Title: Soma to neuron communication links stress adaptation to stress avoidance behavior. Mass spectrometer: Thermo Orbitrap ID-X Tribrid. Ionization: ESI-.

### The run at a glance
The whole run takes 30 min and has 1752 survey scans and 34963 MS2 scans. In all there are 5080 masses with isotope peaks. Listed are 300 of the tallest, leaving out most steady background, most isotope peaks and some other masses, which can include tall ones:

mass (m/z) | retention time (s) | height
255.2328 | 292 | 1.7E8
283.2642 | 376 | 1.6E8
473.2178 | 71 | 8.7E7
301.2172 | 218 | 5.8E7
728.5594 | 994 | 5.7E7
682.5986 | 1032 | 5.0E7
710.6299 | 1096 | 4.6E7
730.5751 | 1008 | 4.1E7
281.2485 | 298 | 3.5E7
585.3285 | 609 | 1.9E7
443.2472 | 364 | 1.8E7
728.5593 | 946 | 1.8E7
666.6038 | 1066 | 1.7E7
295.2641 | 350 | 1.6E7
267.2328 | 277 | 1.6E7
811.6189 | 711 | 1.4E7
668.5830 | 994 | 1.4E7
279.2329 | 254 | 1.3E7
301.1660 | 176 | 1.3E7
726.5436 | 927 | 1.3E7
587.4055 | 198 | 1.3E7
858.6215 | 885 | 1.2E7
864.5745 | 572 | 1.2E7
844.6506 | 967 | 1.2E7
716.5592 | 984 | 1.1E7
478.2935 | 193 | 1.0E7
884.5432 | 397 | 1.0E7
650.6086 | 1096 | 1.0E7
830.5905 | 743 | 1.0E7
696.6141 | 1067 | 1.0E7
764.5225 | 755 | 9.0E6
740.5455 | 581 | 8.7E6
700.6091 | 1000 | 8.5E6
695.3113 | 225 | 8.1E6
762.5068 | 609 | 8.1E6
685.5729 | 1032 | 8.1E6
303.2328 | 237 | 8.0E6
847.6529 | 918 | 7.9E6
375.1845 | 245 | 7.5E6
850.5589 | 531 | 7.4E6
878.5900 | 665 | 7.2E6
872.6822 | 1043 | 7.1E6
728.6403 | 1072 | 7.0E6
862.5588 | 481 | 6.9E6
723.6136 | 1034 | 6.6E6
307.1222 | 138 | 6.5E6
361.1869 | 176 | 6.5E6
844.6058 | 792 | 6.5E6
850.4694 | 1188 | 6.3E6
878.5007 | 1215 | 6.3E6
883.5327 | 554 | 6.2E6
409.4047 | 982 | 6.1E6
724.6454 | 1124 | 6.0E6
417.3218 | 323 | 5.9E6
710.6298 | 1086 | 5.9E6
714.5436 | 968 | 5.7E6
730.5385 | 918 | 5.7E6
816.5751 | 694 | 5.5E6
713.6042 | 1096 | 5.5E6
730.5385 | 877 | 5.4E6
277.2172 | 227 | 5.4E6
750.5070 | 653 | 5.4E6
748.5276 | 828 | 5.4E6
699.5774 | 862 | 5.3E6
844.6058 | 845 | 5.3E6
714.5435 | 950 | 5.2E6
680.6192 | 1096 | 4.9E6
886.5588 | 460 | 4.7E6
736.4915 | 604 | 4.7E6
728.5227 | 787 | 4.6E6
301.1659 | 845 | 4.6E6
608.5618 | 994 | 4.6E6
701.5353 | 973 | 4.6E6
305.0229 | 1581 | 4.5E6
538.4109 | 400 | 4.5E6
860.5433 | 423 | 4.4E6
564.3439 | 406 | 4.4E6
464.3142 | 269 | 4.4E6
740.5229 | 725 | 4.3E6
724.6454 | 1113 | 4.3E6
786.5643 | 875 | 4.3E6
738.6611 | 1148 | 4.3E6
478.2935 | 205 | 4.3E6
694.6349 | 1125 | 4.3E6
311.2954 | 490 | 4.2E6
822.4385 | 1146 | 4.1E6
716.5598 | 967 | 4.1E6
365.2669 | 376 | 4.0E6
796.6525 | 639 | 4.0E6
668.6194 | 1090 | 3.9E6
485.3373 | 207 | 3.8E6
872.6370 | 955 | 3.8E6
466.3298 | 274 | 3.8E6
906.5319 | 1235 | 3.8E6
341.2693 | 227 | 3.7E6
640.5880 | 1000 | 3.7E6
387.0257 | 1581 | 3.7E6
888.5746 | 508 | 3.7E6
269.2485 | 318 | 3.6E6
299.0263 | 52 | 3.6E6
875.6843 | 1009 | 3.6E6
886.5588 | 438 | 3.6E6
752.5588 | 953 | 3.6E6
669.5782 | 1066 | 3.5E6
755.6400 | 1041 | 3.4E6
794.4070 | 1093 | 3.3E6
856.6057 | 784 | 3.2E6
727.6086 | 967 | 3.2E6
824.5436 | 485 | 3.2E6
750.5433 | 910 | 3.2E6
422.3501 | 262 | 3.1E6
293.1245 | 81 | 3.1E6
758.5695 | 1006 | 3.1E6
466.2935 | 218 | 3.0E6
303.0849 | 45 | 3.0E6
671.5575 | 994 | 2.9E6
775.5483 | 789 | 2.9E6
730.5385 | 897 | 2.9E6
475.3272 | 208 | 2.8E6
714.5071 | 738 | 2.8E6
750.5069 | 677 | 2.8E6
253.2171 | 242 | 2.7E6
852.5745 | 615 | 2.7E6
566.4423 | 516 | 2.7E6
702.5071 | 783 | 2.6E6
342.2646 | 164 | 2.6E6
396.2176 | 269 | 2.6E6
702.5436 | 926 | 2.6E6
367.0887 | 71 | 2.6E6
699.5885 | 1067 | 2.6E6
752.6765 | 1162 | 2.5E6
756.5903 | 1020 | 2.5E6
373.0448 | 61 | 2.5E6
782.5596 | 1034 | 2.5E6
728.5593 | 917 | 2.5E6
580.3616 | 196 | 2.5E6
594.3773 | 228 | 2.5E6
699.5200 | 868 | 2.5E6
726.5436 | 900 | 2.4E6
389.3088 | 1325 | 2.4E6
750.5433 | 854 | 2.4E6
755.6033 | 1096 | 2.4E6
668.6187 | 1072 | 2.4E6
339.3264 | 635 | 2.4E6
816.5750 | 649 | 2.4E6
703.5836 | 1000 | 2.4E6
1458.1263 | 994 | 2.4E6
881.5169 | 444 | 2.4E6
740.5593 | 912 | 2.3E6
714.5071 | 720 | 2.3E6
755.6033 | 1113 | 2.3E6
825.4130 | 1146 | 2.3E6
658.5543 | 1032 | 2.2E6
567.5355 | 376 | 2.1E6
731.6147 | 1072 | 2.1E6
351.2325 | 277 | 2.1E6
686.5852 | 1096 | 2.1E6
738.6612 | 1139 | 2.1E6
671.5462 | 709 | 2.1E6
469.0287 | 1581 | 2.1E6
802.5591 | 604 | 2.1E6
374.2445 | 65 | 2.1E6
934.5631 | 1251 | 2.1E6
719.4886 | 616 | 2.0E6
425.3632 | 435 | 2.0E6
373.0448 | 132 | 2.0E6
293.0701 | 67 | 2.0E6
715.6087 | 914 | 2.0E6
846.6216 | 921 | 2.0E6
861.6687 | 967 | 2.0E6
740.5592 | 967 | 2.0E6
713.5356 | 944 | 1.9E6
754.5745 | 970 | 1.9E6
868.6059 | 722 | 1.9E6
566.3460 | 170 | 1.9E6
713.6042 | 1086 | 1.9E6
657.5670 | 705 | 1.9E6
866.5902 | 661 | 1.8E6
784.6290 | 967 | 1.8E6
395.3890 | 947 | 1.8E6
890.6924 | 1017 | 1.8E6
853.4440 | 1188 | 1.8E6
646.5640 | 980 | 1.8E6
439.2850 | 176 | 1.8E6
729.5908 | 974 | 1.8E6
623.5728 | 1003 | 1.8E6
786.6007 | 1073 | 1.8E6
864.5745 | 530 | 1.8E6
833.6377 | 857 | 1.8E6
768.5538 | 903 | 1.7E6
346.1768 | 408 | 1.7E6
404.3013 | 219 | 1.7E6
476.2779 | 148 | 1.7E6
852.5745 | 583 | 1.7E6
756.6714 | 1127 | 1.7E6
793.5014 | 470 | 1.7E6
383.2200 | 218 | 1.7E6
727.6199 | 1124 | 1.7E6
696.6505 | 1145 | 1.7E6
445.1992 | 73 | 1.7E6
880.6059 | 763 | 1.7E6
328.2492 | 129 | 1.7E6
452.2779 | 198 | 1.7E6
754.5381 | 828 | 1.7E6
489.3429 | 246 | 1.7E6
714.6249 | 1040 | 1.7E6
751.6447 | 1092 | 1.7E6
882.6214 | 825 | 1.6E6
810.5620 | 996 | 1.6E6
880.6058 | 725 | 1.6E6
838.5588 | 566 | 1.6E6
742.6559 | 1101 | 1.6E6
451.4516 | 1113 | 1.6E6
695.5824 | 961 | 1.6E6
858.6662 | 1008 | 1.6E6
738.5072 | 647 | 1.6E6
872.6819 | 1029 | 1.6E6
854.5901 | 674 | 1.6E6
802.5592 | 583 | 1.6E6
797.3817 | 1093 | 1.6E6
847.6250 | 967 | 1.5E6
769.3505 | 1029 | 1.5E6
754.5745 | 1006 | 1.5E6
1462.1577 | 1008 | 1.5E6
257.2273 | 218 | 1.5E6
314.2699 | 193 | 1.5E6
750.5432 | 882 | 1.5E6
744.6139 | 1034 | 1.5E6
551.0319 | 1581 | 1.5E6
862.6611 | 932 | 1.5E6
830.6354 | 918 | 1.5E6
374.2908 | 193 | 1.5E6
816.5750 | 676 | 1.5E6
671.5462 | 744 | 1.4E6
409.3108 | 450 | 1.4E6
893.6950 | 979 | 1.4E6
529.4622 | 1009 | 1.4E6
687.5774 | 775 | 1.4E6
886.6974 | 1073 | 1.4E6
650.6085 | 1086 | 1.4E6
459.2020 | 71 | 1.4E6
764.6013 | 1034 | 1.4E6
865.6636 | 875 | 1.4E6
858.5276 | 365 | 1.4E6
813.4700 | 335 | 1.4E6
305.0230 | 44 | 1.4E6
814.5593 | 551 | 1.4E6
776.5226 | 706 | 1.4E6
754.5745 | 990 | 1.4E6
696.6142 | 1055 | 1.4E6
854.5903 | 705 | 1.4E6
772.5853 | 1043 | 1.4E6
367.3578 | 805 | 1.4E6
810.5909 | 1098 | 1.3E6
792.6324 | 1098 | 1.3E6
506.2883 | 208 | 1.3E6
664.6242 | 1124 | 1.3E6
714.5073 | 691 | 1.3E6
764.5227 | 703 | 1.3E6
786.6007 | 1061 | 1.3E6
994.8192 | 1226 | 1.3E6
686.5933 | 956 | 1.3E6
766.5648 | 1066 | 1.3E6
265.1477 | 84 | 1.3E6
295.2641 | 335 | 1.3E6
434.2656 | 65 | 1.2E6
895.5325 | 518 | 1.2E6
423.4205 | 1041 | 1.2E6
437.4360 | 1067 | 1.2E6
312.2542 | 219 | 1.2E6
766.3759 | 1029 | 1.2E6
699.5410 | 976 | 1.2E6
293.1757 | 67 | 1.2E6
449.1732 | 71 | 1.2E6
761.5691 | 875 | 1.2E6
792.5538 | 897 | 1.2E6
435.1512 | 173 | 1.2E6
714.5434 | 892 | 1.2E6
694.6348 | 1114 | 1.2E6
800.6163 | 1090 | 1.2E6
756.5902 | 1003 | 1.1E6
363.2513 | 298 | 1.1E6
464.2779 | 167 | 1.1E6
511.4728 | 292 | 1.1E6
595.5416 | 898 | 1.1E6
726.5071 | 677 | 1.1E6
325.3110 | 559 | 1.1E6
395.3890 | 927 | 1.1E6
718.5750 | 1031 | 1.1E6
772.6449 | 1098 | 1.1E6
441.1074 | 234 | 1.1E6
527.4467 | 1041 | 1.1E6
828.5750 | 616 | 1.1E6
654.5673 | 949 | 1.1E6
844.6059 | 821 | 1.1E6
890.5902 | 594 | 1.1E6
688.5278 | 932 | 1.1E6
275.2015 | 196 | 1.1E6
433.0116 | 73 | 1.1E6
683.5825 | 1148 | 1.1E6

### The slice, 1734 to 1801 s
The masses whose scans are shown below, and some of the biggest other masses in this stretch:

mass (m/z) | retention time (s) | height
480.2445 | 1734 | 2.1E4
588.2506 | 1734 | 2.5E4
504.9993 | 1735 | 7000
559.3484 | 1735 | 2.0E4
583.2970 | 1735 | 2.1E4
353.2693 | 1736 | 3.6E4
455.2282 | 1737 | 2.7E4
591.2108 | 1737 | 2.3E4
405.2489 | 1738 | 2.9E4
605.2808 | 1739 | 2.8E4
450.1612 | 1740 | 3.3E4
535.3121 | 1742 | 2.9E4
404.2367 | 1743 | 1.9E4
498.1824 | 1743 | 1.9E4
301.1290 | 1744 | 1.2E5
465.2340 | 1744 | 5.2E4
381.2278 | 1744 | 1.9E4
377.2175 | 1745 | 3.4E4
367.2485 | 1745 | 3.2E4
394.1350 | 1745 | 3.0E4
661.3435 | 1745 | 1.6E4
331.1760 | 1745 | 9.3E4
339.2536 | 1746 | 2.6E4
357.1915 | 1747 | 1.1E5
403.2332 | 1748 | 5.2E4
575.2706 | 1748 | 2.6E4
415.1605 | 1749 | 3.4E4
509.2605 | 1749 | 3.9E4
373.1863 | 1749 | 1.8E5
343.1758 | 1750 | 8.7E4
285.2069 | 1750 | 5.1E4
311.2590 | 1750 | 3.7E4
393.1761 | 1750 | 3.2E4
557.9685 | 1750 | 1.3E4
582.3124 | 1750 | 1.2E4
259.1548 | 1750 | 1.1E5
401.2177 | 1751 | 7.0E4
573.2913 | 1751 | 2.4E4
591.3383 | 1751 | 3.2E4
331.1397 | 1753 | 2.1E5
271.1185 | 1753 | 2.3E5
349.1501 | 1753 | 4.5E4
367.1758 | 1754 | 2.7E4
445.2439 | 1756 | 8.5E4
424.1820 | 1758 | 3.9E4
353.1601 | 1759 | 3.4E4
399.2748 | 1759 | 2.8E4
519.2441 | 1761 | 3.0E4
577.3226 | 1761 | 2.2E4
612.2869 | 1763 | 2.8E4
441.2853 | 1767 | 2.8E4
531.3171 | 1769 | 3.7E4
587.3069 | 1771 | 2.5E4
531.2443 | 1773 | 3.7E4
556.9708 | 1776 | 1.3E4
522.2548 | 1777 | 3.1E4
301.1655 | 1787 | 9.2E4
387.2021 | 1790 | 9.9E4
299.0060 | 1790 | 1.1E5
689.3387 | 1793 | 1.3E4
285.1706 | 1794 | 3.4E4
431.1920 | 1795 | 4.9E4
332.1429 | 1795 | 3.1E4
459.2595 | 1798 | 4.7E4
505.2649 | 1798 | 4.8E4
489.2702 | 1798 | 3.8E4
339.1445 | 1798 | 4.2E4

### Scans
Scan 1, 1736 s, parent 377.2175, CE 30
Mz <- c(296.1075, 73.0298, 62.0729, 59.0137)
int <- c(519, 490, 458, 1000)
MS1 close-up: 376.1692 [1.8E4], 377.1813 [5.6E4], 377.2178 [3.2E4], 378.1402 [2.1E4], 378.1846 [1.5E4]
Composition C18H33O8-; not identified further. Confidence 0.91.
Fragment ions: m/z 59.0137 C2H3O2-; m/z 73.0298 C3H5O2-

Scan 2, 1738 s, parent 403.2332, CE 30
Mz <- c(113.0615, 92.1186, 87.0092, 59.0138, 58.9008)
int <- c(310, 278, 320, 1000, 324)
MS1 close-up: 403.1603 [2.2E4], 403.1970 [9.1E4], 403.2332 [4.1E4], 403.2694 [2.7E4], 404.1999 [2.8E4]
Composition C20H35O8-; not identified further. Confidence 0.97.
Fragment ions: m/z 59.0138 C2H3O2-; m/z 87.0092 C3H3O3-; m/z 113.0615 C6H9O2-

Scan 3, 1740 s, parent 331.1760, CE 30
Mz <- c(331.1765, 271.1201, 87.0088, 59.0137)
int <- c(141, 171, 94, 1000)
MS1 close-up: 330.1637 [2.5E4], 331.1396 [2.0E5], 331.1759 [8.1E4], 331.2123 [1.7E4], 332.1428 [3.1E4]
Composition C16H27O7-; not identified further. Confidence 0.98.
Fragment ions: m/z 59.0137 C2H3O2-; m/z 87.0088 C3H3O3-; m/z 331.1765 precursor

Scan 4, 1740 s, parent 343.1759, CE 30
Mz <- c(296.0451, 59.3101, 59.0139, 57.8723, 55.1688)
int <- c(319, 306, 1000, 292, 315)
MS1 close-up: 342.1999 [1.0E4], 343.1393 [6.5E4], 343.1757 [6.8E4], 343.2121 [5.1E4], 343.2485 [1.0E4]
Composition C17H27O7-; not identified further. A better scan would help confirm this. The spectrum may be mixed.

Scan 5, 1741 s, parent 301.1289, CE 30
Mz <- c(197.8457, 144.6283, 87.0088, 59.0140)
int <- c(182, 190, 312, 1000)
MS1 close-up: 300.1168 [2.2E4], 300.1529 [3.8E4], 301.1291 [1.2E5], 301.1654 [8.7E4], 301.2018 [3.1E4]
Composition C14H21O7-; not identified further. Confidence 0.94. The spectrum may be mixed.
Fragment ions: m/z 59.0140 C2H3O2-; m/z 87.0088 C3H3O3-

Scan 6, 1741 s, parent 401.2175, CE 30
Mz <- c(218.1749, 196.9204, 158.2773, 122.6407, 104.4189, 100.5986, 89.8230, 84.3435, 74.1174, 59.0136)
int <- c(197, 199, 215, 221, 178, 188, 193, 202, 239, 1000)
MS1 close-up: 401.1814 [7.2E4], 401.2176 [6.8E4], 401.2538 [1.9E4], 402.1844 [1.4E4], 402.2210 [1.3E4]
Composition C20H33O8-; not identified further. Much of the strong signal is not assigned to this ion. The spectrum may be mixed.

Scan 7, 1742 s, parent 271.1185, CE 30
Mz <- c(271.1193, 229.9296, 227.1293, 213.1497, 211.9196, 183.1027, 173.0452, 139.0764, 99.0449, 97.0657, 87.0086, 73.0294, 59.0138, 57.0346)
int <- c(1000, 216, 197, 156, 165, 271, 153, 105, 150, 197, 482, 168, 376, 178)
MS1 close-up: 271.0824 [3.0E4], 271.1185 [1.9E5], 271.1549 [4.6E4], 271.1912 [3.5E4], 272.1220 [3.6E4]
Composition C13H19O6-; not identified further. Confidence 0.98.
Fragment ions: m/z 57.0346 C3H5O-; m/z 59.0138 C2H3O2-; m/z 73.0294 C3H5O2-; m/z 87.0086 C3H3O3-; m/z 97.0657 C6H9O-; m/z 99.0449 C5H7O2-; m/z 139.0764 C8H11O2-; m/z 173.0452 C7H9O5-; m/z 183.1027 C10H15O3-; m/z 227.1293 C12H19O4-; m/z 271.1193 precursor

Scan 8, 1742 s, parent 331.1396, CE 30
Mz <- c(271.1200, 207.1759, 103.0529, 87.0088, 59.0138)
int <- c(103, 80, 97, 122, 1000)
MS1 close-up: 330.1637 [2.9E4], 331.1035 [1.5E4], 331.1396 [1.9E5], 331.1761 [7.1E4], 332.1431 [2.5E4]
Composition C15H23O8-; not identified further. Confidence 0.99.
Fragment ions: m/z 59.0138 C2H3O2-; m/z 87.0088 C3H3O3-

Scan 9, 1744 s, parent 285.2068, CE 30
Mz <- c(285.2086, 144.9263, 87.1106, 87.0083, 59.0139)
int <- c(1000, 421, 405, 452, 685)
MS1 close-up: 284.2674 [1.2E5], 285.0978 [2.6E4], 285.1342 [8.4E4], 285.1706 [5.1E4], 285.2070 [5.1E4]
Composition C16H29O4-; not identified further. Confidence 0.99.
Fragment ions: m/z 59.0139 C2H3O2-; m/z 87.0083 C3H3O3-; m/z 285.2086 precursor

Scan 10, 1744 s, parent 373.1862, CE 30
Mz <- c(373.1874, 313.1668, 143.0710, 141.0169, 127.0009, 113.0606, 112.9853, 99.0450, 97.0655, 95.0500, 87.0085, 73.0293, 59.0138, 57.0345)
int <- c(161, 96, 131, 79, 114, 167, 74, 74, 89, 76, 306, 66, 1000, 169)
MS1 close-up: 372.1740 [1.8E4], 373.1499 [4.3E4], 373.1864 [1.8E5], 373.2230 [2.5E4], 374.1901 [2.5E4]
Composition C18H29O8-; not identified further. Confidence 1.00.
Fragment ions: m/z 57.0345 C3H5O-; m/z 59.0138 C2H3O2-; m/z 73.0293 C3H5O2-; m/z 87.0085 C3H3O3-; m/z 95.0500 C6H7O-; m/z 97.0655 C6H9O-; m/z 99.0450 C5H7O2-; m/z 113.0606 C6H9O2-; m/z 143.0710 C7H11O3-; m/z 373.1874 precursor

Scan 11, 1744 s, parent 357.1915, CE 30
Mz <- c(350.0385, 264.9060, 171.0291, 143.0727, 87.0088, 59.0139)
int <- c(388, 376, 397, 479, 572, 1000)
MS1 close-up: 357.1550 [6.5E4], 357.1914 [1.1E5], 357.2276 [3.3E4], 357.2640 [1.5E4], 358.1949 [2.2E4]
Composition C18H29O7-; not identified further. Confidence 0.99.
Fragment ions: m/z 59.0139 C2H3O2-; m/z 87.0088 C3H3O3-; m/z 171.0291 C7H7O5-

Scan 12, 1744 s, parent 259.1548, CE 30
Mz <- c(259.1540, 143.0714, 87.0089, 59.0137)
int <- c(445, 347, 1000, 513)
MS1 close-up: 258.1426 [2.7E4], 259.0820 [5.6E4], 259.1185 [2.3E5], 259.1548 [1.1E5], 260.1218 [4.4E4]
Composition C13H23O5-; not identified further. Confidence 0.99.
Fragment ions: m/z 59.0137 C2H3O2-; m/z 87.0089 C3H3O3-; m/z 143.0714 C7H11O3-; m/z 259.1540 precursor

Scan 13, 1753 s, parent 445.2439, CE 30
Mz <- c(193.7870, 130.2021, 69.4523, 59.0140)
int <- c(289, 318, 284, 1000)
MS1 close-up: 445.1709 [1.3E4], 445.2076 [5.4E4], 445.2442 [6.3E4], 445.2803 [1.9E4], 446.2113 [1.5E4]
Tentative composition C22H37O9-. A better scan would help confirm this. Confidence 0.74. The spectrum may be mixed.
Fragment ions: m/z 59.0140 C2H3O2-

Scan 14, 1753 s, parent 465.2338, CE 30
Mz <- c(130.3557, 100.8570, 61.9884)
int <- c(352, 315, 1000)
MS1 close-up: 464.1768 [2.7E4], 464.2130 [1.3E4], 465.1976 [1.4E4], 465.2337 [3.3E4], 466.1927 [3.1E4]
Tentative composition C21H37O11-. This ion alone may not settle the call. Much of the strong signal is not assigned to this ion.

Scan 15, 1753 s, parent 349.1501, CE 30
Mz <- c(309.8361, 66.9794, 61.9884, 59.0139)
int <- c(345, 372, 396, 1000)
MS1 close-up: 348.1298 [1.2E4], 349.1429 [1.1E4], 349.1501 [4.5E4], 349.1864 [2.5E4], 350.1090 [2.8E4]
Tentative composition C15H25O9-. Much of the strong signal is not assigned to this ion.

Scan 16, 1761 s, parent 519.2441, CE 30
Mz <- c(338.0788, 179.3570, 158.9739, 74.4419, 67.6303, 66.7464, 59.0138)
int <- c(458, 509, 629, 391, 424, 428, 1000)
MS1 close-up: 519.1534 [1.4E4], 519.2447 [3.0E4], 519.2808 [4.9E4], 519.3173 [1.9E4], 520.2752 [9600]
Tentative composition C24H39O12-. This ion alone may not settle the call. Much of the strong signal is not assigned to this ion. The spectrum may be mixed.

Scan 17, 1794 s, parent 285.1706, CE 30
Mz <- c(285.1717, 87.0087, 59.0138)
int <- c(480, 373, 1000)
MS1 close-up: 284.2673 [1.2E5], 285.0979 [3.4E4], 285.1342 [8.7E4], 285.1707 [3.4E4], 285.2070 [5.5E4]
Composition C15H25O5-; not identified further. Confidence 0.93.
Fragment ions: m/z 59.0138 C2H3O2-; m/z 87.0087 C3H3O3-; m/z 285.1717 precursor

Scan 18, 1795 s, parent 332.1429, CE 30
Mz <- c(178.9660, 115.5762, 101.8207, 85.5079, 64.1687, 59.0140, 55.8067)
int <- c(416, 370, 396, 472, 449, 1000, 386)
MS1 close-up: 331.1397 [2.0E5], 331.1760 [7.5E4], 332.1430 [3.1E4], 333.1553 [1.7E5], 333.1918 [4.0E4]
Composition C15H23O8-; not identified further. What was isolated is the M+1 isotope of that ion.

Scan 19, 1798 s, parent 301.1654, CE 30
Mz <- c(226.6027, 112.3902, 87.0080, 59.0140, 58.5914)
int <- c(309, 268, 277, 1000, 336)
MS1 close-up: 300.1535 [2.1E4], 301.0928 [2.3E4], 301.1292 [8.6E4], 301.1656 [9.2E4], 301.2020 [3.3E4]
Composition C15H25O6-; not identified further. Confidence 1.00. The spectrum may be mixed.
Fragment ions: m/z 59.0140 C2H3O2-; m/z 87.0080 C3H3O3-

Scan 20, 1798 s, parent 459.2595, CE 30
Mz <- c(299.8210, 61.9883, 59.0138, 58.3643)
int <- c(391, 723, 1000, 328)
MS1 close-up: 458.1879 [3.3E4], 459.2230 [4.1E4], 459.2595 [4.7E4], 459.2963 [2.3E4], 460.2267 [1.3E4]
Tentative composition C23H39O9-. A better scan would help confirm this. Much of the strong signal is not assigned to this ion. The spectrum may be mixed.

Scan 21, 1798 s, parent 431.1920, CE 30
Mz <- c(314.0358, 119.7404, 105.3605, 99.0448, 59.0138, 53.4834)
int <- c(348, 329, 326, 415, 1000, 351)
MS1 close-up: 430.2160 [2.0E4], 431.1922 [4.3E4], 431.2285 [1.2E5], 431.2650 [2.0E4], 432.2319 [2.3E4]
Tentative composition C20H31O10-. Confidence 0.89. The spectrum may be mixed.
Fragment ions: m/z 59.0138 C2H3O2-; m/z 99.0448 C5H7O2-

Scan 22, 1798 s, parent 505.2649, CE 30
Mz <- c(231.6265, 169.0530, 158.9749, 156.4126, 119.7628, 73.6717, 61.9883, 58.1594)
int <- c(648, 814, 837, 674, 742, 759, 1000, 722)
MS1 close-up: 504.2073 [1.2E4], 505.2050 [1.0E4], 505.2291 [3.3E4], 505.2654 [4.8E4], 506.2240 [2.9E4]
Tentative composition C24H41O11-. This ion alone may not settle the call. Much of the strong signal is not assigned to this ion. The spectrum may be mixed.

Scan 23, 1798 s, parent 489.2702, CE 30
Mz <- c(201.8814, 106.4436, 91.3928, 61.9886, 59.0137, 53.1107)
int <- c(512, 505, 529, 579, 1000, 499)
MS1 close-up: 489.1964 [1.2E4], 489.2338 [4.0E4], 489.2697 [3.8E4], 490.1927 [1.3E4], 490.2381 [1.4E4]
Tentative composition C24H41O10-. This ion alone may not settle the call. Much of the strong signal is not assigned to this ion. The spectrum may be mixed.

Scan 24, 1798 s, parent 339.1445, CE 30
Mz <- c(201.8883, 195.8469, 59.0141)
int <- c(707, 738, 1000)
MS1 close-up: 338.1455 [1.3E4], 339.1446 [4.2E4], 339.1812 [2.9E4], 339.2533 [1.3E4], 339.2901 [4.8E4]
Likely formula C17H24O7 ([M-H]-, ion C17H23O7-). The spectrum may be mixed.

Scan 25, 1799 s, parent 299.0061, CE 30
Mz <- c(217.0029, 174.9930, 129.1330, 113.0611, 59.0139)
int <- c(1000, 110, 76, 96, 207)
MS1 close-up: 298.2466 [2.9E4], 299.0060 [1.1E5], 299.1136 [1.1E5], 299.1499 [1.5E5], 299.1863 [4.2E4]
Unknown. The spectrum may be mixed.

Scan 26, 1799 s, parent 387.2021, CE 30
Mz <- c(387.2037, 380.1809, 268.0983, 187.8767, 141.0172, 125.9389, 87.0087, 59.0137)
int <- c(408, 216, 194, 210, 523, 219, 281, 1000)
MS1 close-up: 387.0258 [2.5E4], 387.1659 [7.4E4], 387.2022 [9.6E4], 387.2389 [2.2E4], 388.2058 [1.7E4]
Tentative composition C19H31O8-. A better scan would help confirm this. The spectrum may be mixed.

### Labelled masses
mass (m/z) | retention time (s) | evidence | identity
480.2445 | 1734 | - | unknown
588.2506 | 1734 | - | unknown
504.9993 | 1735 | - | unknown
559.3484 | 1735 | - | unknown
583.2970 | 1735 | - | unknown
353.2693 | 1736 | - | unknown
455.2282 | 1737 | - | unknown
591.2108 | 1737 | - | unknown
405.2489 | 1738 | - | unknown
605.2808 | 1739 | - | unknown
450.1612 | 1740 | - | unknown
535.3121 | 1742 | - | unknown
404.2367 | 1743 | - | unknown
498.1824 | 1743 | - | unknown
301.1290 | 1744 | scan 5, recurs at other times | C14H21O7- (the spectrum may be mixed) (perhaps background, or a peak's tail)
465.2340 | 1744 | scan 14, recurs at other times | tentatively C21H37O11- (the spectrum may be mixed) (perhaps background, or a peak's tail)
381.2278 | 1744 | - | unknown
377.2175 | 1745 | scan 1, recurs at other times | C18H33O8- (perhaps background, or a peak's tail)
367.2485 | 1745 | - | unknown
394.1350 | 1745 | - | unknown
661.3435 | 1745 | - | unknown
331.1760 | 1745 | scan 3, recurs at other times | C16H27O7- (perhaps background, or a peak's tail)
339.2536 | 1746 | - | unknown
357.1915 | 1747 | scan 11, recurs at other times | C18H29O7- (perhaps background, or a peak's tail)
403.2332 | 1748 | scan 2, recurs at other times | C20H35O8- (perhaps background, or a peak's tail)
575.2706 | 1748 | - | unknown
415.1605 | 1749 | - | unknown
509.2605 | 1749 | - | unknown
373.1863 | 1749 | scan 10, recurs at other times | C18H29O8- (perhaps background, or a peak's tail)
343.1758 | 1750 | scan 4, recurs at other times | probably C17H27O7- (the spectrum may be mixed) (perhaps background, or a peak's tail)
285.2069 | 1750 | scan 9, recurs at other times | C16H29O4- (perhaps background, or a peak's tail)
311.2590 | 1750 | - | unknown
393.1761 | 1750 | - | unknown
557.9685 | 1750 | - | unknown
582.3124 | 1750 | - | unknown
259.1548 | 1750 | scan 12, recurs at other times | C13H23O5- (perhaps background, or a peak's tail)
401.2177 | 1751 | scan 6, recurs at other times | probably C20H33O8- (the spectrum may be mixed) (perhaps background, or a peak's tail)
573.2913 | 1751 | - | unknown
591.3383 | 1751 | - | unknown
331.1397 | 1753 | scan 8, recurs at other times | C15H23O8- (perhaps background, or a peak's tail)
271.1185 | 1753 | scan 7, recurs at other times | C13H19O6- (perhaps background, or a peak's tail)
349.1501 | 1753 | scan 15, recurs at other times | tentatively C15H25O9- (the spectrum may be mixed) (perhaps background, or a peak's tail)
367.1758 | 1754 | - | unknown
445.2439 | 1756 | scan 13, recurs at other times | tentatively C22H37O9- (the spectrum may be mixed) (perhaps background, or a peak's tail)
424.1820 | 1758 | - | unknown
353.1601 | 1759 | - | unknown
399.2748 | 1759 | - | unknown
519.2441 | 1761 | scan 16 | tentatively C24H39O12- (the spectrum may be mixed)
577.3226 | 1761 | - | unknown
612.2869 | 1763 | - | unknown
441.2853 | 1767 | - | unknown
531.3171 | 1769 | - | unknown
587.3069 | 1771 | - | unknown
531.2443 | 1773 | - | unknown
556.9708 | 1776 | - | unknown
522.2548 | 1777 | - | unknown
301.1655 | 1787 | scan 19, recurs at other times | C15H25O6- (the spectrum may be mixed) (perhaps background, or a peak's tail)
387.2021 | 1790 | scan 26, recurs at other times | tentatively C19H31O8- (the spectrum may be mixed) (perhaps background, or a peak's tail)
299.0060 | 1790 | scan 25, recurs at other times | unknown (perhaps background, or a peak's tail)
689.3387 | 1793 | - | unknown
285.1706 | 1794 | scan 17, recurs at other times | C15H25O5- (perhaps background, or a peak's tail)
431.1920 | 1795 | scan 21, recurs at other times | tentatively C20H31O10- (the spectrum may be mixed) (perhaps background, or a peak's tail)
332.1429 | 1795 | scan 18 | perhaps an isotope peak of C15H23O8-
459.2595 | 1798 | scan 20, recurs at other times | tentatively C23H39O9- (the spectrum may be mixed) (perhaps background, or a peak's tail)
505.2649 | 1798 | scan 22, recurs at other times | tentatively C24H41O11- (the spectrum may be mixed) (perhaps background, or a peak's tail)
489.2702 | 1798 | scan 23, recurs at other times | tentatively C24H41O10- (the spectrum may be mixed) (perhaps background, or a peak's tail)
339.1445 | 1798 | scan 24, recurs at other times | probably C17H24O7 [M-H]- (the spectrum may be mixed) (perhaps background, or a peak's tail)